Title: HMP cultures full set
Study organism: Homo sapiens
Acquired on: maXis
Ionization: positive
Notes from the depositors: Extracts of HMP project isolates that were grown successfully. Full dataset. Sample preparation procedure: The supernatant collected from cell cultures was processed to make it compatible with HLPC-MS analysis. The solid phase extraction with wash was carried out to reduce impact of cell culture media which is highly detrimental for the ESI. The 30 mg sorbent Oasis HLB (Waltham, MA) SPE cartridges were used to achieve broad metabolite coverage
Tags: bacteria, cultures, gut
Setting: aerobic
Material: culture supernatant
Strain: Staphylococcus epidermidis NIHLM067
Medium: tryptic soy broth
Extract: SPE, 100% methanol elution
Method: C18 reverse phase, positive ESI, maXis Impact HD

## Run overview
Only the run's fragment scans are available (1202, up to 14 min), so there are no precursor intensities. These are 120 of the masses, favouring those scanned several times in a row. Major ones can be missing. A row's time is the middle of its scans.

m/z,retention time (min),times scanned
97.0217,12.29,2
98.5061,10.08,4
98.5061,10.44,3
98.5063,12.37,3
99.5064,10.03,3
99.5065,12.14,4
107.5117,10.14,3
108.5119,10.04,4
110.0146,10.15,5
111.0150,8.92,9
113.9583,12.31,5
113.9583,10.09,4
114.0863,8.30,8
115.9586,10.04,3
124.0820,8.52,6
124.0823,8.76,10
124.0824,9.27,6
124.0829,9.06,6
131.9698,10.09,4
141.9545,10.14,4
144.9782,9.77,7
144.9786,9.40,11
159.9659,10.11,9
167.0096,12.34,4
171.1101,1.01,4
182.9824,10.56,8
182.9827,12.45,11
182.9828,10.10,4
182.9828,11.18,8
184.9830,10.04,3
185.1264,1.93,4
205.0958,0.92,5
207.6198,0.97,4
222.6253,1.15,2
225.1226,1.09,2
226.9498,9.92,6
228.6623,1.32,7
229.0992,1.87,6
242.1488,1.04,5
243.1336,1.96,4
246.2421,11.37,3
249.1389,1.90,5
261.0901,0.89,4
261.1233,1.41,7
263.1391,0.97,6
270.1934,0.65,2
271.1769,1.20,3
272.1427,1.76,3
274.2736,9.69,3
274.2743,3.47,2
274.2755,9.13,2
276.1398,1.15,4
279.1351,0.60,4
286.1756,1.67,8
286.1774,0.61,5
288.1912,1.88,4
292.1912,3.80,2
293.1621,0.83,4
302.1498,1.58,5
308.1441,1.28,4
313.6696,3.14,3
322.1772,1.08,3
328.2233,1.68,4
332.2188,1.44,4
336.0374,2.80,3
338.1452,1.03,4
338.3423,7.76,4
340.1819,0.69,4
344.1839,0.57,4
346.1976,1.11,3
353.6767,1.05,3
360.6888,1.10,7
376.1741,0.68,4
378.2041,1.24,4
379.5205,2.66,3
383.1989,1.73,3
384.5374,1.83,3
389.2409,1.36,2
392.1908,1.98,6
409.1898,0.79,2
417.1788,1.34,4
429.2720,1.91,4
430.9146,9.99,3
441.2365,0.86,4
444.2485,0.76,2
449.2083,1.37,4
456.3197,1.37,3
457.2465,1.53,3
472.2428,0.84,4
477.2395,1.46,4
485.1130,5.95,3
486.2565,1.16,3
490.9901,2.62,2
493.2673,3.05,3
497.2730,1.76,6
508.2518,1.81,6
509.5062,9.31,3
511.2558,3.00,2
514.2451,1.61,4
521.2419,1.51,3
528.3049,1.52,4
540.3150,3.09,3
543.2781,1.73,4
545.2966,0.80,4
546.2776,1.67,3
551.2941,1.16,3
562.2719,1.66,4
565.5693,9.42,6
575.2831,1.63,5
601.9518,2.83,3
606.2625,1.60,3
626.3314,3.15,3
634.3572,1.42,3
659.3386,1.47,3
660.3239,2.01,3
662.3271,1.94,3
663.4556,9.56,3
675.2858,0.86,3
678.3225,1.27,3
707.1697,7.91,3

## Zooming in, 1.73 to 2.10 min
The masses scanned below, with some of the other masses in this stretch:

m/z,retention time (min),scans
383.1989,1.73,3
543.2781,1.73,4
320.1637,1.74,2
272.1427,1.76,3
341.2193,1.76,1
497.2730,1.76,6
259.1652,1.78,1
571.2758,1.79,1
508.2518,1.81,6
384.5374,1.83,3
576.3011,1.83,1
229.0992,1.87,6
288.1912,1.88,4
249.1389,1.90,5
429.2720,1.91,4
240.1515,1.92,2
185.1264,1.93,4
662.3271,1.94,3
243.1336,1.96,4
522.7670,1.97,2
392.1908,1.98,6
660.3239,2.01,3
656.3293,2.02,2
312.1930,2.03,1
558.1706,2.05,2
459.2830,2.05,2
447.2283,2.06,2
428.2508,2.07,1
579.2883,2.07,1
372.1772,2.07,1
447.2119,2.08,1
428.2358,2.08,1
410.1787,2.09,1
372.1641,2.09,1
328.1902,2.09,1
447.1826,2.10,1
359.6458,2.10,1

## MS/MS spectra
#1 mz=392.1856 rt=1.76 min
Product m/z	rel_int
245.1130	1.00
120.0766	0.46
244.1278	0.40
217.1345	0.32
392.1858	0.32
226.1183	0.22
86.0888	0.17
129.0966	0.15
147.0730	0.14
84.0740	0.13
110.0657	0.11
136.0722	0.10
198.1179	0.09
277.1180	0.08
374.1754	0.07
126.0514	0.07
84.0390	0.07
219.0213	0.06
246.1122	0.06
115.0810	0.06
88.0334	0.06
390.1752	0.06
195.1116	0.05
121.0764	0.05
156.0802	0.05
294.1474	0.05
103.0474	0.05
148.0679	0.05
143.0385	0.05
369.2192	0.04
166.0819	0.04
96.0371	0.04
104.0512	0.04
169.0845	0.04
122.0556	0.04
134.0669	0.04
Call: Small ions: 156.0802 C11H10N+. Ranked ion formulas (unconfirmed): C16H30N3O6S+ 0.08. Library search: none.

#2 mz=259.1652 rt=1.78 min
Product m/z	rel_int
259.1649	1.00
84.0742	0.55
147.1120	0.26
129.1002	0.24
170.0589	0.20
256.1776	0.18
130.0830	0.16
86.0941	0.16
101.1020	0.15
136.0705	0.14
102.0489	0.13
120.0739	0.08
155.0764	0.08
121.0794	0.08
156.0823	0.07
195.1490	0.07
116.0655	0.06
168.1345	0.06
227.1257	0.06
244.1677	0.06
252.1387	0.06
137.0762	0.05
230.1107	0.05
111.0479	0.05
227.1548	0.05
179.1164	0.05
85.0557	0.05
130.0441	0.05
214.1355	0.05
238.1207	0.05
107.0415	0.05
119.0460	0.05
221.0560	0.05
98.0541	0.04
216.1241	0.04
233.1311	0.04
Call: Ion formula probably C12H23N2O4+. A better scan would help confirm this.

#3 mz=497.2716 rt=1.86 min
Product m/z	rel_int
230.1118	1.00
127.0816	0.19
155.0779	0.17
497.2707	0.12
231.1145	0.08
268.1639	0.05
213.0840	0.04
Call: Tentatively CCC(C)C(NC(=O)C1CCCN1C(=O)CN)C(=O)N1CCCC1C(=O)NC(CC(N)=O)C(=O)O or a related isomer (C22H36N6O7, [M+H]+). Class: Polypeptides.
Peak assignments:
497.2707: precursor
268.1639: C13H22N3O3+
230.1118: C9H16N3O4+

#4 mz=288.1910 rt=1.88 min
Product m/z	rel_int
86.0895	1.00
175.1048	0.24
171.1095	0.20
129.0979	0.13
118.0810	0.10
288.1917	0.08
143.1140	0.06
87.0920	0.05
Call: Ion formula probably C13H26N3O4+. A better scan would help confirm this. Much of the strong signal is not assigned to this ion.

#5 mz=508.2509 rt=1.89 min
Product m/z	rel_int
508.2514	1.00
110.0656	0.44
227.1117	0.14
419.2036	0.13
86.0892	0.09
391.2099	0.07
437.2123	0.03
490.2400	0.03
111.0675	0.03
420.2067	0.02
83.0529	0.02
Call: Ion formula probably C22H34N7O7+. A better scan would help confirm this.

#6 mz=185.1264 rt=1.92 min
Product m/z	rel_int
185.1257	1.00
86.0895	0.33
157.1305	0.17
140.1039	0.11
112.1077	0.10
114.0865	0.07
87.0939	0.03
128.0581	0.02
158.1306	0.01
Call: Losses from the precursor: CO to 157.1305, CH3NO to 140.1039. No formula scored well. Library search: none.

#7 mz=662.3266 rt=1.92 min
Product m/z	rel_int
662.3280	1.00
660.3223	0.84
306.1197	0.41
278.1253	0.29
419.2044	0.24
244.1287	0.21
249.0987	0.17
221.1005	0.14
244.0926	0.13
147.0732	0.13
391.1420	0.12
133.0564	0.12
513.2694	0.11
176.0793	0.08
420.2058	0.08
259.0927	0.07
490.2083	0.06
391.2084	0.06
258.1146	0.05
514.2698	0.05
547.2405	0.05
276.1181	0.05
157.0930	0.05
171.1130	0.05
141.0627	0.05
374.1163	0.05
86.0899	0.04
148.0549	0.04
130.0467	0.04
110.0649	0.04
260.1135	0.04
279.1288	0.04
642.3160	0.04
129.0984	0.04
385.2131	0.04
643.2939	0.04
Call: Ion C27H46N7O12+, likely [M+H]+ of C27H45N7O12; structure open. The selected precursor is its M+2 isotope peak.

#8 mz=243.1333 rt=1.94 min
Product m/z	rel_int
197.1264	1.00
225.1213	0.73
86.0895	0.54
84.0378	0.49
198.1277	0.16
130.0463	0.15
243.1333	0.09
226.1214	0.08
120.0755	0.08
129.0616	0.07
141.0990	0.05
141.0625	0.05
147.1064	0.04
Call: Ion C11H19N2O4+, likely [M+H]+ of C11H18N2O4; structure open. A better scan would help confirm this.
Peak assignments:
243.1333: precursor
225.1213: C11H17N2O3+ (H2O lost)
197.1264: C10H17N2O2+ (CH2O2 lost)

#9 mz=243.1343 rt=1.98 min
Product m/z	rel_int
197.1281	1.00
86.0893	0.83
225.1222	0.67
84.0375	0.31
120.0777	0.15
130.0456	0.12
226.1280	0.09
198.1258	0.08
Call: Ion C11H19N2O4+, likely [M+H]+ of C11H18N2O4; structure open.
Peak assignments:
225.1222: C11H17N2O3+ (H2O lost)
197.1281: C10H17N2O2+ (CH2O2 lost)

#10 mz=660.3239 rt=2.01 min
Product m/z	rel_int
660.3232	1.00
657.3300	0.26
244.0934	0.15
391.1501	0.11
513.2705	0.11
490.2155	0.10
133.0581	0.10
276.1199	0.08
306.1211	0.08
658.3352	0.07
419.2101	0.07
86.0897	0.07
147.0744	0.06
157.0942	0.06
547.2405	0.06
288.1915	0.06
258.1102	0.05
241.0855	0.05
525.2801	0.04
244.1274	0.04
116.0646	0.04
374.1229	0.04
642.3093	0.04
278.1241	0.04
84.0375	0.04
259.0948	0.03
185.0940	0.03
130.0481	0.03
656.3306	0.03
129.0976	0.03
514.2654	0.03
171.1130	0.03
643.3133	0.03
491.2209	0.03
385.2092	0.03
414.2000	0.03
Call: Ion C27H46N7O12+, likely [M+H]+ of C27H45N7O12; structure open. Class: Polypeptides.
Peak assignments:
660.3232: precursor
643.3133: C27H45N7O11+•
642.3093: C27H44N7O11+ (H2O lost)
547.2405: C26H35N4O9+
414.2000: C17H28N5O7+
374.1229: C8H20N7O10+
244.1274: C10H18N3O4+
241.0855: C15H13O3+
185.0940: C11H11N3+•
171.1130: C8H15N2O2+

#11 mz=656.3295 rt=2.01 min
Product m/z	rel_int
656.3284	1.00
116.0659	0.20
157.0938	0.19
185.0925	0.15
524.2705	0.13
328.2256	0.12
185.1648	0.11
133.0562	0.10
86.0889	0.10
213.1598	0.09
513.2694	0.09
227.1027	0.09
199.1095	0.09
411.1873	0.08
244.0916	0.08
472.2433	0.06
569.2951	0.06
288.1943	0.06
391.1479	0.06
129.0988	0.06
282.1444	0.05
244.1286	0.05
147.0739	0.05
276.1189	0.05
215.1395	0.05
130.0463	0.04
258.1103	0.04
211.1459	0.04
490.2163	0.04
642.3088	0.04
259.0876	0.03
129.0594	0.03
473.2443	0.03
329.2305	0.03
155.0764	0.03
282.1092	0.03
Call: Ion formula probably C28H46N7O11+. A better scan would help confirm this.
Structure candidates for C28H45N7O11 [M+H]+, most likely first:
CCC(C)C(NC(=O)C(CCC(=O)O)NC(=O)C1CCCN1C(=O)C1CCCN1C(=O)C(N)CO)C(=O)NC(CC(N)=O)C(=O)O (0.10)
other (0.90)
Peak assignments:
656.3284: precursor
642.3088: C27H44N7O11+ (CH2 lost)
524.2705: C24H38N5O8+
472.2433: C25H34N3O6+
391.1479: C19H23N2O7+
215.1395: C10H19N2O3+
213.1598: C11H21N2O2+
211.1459: C16H19+
199.1095: C12H13N3+•
185.1648: C10H21N2O+
185.0925: C8H13N2O3+

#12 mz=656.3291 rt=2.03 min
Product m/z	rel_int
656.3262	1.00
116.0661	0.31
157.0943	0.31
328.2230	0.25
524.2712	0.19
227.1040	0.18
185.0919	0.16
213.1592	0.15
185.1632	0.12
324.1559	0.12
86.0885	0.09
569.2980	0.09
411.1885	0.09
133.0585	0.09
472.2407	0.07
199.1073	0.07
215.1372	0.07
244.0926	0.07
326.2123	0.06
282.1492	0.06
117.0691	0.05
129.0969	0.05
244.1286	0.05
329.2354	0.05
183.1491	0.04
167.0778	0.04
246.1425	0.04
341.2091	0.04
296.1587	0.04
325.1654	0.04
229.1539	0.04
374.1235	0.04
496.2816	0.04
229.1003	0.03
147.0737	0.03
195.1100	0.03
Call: Ion formula probably C28H46N7O11+. A better scan would help confirm this.
Structure candidates for C28H45N7O11 [M+H]+, most likely first:
CCC(C)C(NC(=O)C(CCC(=O)O)NC(=O)C1CCCN1C(=O)C1CCCN1C(=O)C(N)CO)C(=O)NC(CC(N)=O)C(=O)O (0.11)
other (0.89)
Peak assignments:
656.3262: precursor
524.2712: C24H38N5O8+
496.2816: C21H42N3O10+
411.1885: C18H27N4O7+
329.2354: C21H31NO2+•
229.1539: C11H21N2O3+
229.1003: C18H13+
227.1040: C11H11N6+
213.1592: C11H21N2O2+
199.1073: C9H15N2O3+
185.0919: C8H13N2O3+
183.1491: C10H19N2O+

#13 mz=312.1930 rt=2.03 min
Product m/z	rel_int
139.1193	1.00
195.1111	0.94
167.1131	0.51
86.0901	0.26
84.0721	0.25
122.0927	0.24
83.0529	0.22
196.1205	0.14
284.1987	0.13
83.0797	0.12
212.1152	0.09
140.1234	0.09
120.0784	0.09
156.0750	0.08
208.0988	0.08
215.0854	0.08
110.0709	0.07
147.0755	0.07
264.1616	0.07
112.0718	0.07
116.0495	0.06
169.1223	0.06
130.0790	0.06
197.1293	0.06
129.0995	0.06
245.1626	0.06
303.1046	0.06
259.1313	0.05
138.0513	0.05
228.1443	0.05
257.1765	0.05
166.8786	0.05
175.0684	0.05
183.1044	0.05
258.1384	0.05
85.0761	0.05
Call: Losses from the precursor: CO to 284.1987. Small ions: 147.0755 C5H11N2O3+, 116.0495 C8H6N+. No formula scored well. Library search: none.

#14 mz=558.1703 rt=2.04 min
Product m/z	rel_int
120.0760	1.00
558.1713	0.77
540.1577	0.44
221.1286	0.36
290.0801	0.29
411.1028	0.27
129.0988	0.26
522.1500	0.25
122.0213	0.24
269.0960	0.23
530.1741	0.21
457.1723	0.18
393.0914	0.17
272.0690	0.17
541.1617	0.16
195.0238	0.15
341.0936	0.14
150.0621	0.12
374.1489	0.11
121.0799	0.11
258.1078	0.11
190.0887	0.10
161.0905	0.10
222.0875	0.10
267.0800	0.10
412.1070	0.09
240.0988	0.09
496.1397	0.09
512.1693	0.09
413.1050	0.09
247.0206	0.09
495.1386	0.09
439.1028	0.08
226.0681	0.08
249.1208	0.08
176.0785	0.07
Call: Ion C22H32N5O8S2+, likely [M+H]+ of C22H31N5O8S2; structure open.
Peak assignments:
558.1713: precursor
540.1577: C22H30N5O7S2+ (H2O lost)
530.1741: C21H32N5O7S2+ (CO lost)
522.1500: C22H28N5O6S2+ (2 H2O lost)
495.1386: C21H27N4O6S2+ (CH5NO2 lost)
222.0875: C10H12N3O3+
221.1286: C12H17N2O2+
190.0887: C8H16NO2S+
120.0760: C3H10N3O2+

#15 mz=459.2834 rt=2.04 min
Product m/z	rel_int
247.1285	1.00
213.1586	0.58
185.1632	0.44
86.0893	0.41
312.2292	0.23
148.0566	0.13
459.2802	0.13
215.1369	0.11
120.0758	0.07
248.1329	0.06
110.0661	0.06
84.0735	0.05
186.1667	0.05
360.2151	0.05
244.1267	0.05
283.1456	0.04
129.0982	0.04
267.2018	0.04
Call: Ion formula probably C21H39N4O7+.
Peak assignments:
459.2802: precursor
267.2018: C10H27N4O4+
247.1285: C10H19N2O5+
244.1267: C10H18N3O4+
215.1369: C10H19N2O3+
213.1586: C11H21N2O2+
185.1632: C10H21N2O+
120.0758: C3H10N3O2+

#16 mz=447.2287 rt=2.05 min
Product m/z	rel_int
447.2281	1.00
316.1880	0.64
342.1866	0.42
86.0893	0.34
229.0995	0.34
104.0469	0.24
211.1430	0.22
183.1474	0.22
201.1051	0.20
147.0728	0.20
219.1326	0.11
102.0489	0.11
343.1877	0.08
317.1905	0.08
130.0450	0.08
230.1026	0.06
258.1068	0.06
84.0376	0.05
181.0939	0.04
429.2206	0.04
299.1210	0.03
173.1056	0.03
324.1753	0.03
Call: Ion formula probably C19H35N4O6S+.
Peak assignments:
447.2281: precursor
258.1068: C10H16N3O5+
219.1326: C9H19N2O4+
211.1430: C11H19N2O2+
201.1051: C9H17N2OS+
183.1474: C10H19N2O+
173.1056: C11H13N2+

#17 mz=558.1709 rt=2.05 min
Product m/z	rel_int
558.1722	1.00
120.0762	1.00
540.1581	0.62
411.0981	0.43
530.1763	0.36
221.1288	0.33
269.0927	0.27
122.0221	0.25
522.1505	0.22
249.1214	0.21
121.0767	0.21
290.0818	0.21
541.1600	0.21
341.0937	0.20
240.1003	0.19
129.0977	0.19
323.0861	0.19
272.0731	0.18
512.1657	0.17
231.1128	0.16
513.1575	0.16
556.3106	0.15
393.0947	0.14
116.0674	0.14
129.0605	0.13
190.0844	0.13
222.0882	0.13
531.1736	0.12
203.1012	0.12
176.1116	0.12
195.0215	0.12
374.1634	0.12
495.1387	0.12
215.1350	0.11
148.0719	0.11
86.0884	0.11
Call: Losses from the precursor: H2O to 540.1581, CO to 530.1763, 2 H2O to 522.1505, CH2O2 to 512.1657. Ranked ion formulas (unconfirmed): C26H28N3O11+ 0.36. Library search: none.

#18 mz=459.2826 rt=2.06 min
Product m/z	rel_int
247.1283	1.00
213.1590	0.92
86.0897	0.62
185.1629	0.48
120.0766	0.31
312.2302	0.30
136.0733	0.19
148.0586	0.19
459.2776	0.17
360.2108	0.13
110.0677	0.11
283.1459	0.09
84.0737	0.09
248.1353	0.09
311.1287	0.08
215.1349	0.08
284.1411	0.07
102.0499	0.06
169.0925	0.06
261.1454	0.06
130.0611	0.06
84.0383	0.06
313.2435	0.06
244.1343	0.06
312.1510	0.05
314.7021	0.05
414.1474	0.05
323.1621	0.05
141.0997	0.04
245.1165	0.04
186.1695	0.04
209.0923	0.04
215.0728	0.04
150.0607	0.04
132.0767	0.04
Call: Ion formula probably C21H39N4O7+.
Peak assignments:
459.2776: precursor
360.2108: C16H30N3O6+ (C5H9NO lost)
261.1454: C11H21N2O5+
247.1283: C10H19N2O5+
245.1165: C15H17O3+
244.1343: C15H18NO2+
213.1590: C11H21N2O2+
209.0923: C10H13N2O3+
185.1629: C10H21N2O+
132.0767: C4H10N3O2+
130.0611: C4H8N3O2+
120.0766: C3H10N3O2+

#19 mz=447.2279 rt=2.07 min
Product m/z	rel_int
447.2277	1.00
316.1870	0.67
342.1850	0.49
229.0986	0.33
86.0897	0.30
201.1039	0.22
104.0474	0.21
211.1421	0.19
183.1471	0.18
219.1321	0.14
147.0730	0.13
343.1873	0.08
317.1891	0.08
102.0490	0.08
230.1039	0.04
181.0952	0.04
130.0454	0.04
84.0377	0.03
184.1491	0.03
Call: Ion formula probably C19H35N4O6S+.
Peak assignments:
447.2277: precursor
342.1850: C16H28N3O3S+
316.1870: C14H26N3O5+
229.0986: C10H17N2O2S+
219.1321: C9H19N2O4+
211.1421: C11H19N2O2+
201.1039: C9H17N2OS+

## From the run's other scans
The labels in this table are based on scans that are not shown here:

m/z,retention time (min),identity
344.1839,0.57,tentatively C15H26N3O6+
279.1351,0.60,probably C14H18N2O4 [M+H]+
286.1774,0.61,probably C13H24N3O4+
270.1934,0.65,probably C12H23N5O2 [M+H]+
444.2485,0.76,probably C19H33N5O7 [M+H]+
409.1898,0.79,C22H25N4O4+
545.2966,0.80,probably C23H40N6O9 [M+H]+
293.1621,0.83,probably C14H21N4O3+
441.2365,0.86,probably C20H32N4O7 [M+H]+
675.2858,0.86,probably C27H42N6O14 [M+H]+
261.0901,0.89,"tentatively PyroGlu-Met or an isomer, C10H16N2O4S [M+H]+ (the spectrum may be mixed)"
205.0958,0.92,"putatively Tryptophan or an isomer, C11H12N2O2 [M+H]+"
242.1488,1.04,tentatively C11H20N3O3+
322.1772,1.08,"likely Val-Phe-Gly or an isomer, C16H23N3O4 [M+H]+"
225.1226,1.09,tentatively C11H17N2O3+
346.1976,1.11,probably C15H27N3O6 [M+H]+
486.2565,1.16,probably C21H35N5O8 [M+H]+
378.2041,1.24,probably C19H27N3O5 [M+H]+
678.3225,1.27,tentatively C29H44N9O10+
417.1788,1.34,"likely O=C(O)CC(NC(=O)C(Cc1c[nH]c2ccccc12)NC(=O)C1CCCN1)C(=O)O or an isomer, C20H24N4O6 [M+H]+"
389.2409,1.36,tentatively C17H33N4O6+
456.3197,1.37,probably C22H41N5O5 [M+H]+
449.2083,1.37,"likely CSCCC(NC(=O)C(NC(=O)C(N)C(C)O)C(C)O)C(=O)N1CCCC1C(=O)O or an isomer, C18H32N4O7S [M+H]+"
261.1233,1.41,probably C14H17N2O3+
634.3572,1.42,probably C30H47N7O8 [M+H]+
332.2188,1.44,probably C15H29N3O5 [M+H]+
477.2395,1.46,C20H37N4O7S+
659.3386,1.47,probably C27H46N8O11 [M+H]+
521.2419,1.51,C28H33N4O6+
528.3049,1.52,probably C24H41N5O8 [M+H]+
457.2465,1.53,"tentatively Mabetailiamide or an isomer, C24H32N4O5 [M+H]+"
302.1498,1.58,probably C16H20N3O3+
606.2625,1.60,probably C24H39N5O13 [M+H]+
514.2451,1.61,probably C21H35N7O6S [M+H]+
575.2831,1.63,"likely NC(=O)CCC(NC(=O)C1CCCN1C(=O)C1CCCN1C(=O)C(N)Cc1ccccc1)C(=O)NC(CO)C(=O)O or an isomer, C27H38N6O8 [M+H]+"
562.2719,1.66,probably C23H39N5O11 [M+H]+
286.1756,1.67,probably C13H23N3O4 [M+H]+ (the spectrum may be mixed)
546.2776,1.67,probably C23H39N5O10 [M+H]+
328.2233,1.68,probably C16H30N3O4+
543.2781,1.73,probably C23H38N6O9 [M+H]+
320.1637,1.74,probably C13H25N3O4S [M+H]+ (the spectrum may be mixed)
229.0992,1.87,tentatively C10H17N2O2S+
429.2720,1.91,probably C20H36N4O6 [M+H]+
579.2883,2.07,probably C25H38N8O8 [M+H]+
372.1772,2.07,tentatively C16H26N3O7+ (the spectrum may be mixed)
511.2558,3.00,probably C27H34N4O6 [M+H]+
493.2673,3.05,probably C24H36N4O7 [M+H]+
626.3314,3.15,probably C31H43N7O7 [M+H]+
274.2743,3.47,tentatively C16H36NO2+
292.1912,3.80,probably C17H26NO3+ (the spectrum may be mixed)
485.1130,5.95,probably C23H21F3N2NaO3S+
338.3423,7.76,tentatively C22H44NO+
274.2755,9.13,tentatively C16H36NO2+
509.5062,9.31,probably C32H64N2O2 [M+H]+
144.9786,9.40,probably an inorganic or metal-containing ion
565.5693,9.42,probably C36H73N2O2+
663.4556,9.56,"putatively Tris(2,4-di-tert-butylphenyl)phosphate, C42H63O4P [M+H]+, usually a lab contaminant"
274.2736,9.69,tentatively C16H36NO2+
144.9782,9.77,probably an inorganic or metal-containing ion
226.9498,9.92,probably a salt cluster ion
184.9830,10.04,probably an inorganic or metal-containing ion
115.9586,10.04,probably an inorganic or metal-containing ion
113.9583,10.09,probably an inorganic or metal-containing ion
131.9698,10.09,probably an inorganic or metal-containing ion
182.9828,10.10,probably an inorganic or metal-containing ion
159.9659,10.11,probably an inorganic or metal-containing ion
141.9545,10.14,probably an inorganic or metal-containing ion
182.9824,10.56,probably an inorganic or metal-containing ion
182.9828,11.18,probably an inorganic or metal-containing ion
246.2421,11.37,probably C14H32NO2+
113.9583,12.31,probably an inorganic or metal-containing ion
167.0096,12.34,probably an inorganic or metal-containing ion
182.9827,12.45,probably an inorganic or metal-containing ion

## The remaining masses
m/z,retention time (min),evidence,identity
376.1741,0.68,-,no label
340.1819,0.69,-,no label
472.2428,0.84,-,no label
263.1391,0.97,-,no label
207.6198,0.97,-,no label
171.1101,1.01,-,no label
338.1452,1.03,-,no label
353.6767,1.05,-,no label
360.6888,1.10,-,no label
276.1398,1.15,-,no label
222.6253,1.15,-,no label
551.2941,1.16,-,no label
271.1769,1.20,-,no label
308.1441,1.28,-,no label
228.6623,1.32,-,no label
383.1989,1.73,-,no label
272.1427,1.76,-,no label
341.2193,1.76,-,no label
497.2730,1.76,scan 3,"tentatively CCC(C)C(NC(=O)C1CCCN1C(=O)CN)C(=O)N1CCCC1C(=O)NC(CC(N)=O)C(=O)O or an isomer, C22H36N6O7 [M+H]+"
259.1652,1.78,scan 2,tentatively C12H23N2O4+
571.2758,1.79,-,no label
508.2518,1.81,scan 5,tentatively C22H34N7O7+
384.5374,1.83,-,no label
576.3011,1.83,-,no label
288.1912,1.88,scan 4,tentatively C13H26N3O4+ (the spectrum may be mixed)
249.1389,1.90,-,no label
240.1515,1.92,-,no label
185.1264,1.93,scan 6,no label
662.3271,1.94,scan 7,perhaps an isotope peak of C27H46N7O12+
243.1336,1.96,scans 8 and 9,probably C11H18N2O4 [M+H]+
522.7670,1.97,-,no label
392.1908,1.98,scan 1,no label
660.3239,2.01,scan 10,probably C27H45N7O12 [M+H]+
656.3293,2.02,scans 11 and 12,tentatively C28H46N7O11+
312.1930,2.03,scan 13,no label
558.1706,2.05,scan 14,probably C22H31N5O8S2 [M+H]+
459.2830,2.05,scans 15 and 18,tentatively C21H39N4O7+
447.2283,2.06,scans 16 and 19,tentatively C19H35N4O6S+
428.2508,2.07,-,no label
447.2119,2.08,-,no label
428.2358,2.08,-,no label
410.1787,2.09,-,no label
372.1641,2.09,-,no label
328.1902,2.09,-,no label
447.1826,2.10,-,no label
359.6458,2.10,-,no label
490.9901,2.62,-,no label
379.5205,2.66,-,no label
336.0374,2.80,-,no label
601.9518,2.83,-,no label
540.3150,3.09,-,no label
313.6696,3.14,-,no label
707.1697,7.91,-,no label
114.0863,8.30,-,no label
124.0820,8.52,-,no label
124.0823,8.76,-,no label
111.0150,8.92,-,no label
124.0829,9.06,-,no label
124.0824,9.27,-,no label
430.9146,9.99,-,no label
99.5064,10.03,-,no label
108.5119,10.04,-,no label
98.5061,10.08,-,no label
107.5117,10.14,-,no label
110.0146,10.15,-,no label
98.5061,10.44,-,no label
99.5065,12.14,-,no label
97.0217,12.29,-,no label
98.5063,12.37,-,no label